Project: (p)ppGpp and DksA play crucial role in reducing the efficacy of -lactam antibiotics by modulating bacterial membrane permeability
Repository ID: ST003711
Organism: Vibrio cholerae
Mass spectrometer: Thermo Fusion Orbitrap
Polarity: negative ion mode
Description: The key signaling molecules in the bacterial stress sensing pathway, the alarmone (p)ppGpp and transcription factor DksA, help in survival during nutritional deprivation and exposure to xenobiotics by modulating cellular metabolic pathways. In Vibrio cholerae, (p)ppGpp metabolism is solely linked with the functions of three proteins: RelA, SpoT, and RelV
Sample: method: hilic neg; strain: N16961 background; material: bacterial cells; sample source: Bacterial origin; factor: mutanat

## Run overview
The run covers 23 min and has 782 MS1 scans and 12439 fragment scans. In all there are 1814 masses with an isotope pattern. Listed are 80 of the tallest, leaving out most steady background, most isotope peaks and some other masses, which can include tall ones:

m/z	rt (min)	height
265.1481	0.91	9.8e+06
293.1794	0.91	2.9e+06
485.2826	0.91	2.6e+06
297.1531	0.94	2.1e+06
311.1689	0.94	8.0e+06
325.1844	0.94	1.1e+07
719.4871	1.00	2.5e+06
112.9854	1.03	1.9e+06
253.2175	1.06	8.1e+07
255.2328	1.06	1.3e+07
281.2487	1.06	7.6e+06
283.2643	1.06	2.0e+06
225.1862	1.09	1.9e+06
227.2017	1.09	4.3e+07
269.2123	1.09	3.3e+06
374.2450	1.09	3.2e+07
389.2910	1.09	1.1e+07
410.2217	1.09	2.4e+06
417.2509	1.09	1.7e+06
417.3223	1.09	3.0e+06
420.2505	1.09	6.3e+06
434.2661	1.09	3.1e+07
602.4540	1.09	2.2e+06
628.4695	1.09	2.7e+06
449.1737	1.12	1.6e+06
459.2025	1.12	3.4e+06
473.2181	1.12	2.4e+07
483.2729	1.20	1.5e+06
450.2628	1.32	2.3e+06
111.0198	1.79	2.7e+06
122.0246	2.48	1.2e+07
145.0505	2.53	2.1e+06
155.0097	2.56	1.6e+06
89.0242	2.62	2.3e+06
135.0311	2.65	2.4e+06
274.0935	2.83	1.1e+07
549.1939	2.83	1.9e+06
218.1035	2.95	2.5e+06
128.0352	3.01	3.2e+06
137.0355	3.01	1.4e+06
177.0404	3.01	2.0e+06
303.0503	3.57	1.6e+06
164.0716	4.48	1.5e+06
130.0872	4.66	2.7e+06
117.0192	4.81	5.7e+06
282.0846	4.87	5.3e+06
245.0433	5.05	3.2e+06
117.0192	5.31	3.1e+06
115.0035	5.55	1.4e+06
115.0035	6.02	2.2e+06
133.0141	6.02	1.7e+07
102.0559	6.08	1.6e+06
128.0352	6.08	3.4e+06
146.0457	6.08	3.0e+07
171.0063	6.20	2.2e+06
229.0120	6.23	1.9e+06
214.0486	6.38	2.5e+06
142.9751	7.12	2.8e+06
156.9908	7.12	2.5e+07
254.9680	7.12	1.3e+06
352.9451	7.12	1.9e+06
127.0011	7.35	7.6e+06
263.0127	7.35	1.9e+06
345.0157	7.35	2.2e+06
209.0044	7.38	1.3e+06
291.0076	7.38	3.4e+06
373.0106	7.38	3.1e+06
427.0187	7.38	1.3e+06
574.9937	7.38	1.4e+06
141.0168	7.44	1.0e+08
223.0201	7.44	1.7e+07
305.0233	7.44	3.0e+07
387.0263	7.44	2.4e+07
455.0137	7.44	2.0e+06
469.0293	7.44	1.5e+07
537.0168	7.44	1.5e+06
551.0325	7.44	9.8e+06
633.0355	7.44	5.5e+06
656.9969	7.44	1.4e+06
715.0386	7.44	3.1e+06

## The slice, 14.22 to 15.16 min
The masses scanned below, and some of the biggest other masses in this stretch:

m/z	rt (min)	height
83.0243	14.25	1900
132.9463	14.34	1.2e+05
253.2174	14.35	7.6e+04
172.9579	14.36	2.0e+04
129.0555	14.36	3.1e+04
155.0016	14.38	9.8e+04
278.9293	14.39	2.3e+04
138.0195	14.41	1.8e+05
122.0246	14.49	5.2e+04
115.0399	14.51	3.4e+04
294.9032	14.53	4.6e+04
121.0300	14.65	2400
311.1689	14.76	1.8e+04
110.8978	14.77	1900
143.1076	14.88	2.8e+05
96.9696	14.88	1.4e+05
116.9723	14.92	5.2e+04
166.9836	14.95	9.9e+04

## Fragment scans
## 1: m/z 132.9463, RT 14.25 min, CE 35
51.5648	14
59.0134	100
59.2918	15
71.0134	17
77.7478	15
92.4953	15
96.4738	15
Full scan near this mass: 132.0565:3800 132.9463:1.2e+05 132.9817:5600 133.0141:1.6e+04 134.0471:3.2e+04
Tentative composition CH3Cl2O3-. This ion alone may not settle the call. Much of the strong signal is not assigned to this ion.

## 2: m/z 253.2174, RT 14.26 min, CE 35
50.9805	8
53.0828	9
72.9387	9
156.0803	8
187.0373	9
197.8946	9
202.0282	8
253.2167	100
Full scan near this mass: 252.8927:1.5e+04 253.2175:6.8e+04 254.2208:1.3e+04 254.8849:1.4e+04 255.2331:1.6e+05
Tentative composition C16H29O2-.

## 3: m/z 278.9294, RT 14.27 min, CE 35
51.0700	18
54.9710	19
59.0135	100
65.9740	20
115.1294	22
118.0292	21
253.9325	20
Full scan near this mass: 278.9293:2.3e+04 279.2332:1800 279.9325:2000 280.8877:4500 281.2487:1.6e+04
Probably not a sample metabolite as such: salt cluster ion, C4H6O8ClNaK-. This scan alone may not settle the call. Confidence 0.95.

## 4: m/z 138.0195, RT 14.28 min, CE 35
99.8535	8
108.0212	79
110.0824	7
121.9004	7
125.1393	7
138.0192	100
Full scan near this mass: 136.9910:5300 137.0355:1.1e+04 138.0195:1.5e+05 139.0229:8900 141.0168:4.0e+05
Likely formula C6H5NO3 ([M-H]-, ion C6H4NO3-).

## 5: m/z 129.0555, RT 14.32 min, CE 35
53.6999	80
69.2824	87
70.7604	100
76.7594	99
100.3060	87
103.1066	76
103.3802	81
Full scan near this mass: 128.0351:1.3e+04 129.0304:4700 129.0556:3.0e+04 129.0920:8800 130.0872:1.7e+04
Ion formula C6H9O3-; adduct and structure open. This scan alone may not settle the call. Much of the strong signal is not assigned to this ion.

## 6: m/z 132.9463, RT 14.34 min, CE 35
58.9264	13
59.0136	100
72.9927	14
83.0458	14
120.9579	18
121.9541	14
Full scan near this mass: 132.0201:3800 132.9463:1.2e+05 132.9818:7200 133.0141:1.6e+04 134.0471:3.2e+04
Tentative composition CH3Cl2O3-. This ion alone may not settle the call. Much of the strong signal is not assigned to this ion.

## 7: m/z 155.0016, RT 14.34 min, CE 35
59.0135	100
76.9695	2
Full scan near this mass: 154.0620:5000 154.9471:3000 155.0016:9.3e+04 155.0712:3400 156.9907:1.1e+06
Tentative composition C3H7O5S-. This spectrum alone may not be enough to confirm it. Confidence 0.84.
Fragment ions: 59.0135 C2H3O2- loss of CH4O3S
Possible structures for C3H8O5S [M-H]- (probability): 0.45 LLQ, O=S(=O)(O)CC(O)CO; 0.03 2,2-dihydroxypropane-1-sulfonic acid, CC(O)(O)CS(=O)(=O)O; 0.52 not listed

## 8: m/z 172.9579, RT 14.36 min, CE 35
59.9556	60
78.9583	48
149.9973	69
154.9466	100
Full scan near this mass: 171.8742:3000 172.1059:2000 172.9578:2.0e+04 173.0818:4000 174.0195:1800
Likely inorganic or metal-containing ion. Confidence 0.65.

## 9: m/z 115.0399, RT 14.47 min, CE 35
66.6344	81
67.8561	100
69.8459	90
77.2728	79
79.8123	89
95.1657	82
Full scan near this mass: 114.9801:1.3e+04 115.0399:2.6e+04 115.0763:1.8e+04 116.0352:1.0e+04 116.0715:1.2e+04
Ion formula C5H7O3-; adduct and structure open. This scan alone may not settle the call. Much of the strong signal is not assigned to this ion. The spectrum may be mixed.

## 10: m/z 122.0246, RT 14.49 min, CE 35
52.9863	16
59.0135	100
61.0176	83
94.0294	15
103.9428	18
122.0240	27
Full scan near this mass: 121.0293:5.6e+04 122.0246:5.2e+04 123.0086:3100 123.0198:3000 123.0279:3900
Ion formula C6H4NO2-; adduct and structure open. This scan alone may not settle the call.

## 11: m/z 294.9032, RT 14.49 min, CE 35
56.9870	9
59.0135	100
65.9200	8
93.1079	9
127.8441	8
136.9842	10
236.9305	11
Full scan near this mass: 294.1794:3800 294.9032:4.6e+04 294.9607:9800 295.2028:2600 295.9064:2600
Probably not a sample metabolite as such: salt cluster ion, C4H6O8ClK2-. This scan alone may not settle the call. Confidence 0.93.

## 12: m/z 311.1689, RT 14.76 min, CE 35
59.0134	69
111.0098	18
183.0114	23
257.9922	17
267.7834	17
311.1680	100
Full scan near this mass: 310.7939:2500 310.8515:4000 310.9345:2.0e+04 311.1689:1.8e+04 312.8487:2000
Ranked ion formulas (unconfirmed): C17H27O3S- 0.13. The spectrum may be mixed.

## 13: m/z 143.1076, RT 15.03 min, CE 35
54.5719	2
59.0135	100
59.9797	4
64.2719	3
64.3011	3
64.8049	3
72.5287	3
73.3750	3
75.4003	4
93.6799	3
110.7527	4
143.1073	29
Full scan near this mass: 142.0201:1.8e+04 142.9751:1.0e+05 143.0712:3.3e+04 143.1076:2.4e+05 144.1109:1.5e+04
Ion formula C8H15O2-; adduct and structure open. This scan alone may not settle the call. Confidence 0.98.
Fragment ions: 59.0135 C2H3O2- loss of C6H12; 143.1073 C8H15O2- (precursor)
Possible structures for C8H16O2 [M-H]- (probability): 0.22 Hexyl acetate, CCCCCCOC(C)=O; 0.78 not listed

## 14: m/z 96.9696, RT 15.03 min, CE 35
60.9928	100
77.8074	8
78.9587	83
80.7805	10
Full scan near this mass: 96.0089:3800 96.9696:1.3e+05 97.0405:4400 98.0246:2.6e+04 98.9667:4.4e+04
Likely formula CH3ClO3 ([M-H]-, ion CH2ClO3-). This scan alone may not settle the call. Confidence 0.79.
Fragment ions: 60.9928 CHO3- loss of HCl; 78.9587 CClO2- loss of H2O
Possible structures (probability): 0.24 chloromethanetriol, OC(O)(O)Cl as [M-H]-; 0.07 Carbonic acid, O=C(O)O as [M+Cl]-; 0.69 not listed

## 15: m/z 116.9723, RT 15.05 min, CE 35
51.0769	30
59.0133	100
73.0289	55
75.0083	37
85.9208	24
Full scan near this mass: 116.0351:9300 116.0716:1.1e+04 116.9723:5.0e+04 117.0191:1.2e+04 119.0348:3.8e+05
Unassigned.

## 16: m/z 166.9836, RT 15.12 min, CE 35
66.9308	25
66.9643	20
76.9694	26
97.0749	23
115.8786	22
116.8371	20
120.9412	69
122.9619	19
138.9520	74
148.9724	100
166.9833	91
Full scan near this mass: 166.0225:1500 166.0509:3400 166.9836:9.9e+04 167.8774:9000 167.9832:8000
Likely inorganic or metal-containing ion. Confidence 0.80.

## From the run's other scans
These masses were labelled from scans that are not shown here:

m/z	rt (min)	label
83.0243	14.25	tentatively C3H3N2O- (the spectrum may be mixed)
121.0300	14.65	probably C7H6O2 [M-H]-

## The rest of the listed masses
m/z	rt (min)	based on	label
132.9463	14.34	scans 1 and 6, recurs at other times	tentatively CH3Cl2O3- (the spectrum may be mixed) (perhaps background, or a peak's tail)
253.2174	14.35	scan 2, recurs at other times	tentatively C16H29O2- (perhaps background, or a peak's tail)
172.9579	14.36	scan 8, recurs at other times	probably an inorganic or metal-containing ion (perhaps background, or a peak's tail)
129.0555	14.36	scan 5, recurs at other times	probably C6H9O3- (the spectrum may be mixed) (perhaps background, or a peak's tail)
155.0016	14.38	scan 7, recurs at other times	tentatively C3H7O5S- (perhaps background, or a peak's tail)
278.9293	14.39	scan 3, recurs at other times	probably a salt cluster ion (perhaps background, or a peak's tail)
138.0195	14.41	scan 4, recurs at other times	probably C6H5NO3 [M-H]- (perhaps background, or a peak's tail)
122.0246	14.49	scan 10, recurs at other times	probably C6H4NO2- (perhaps background, or a peak's tail)
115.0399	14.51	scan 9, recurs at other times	probably C5H7O3- (the spectrum may be mixed) (perhaps background, or a peak's tail)
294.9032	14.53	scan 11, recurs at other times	probably a salt cluster ion (perhaps background, or a peak's tail)
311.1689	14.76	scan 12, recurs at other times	unassigned (perhaps background, or a peak's tail)
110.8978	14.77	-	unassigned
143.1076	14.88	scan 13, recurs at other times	probably C8H15O2- (perhaps background, or a peak's tail)
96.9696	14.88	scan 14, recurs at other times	probably CH3ClO3 [M-H]- (perhaps background, or a peak's tail)
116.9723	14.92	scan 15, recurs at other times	unassigned (perhaps background, or a peak's tail)
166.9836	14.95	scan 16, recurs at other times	probably an inorganic or metal-containing ion (perhaps background, or a peak's tail)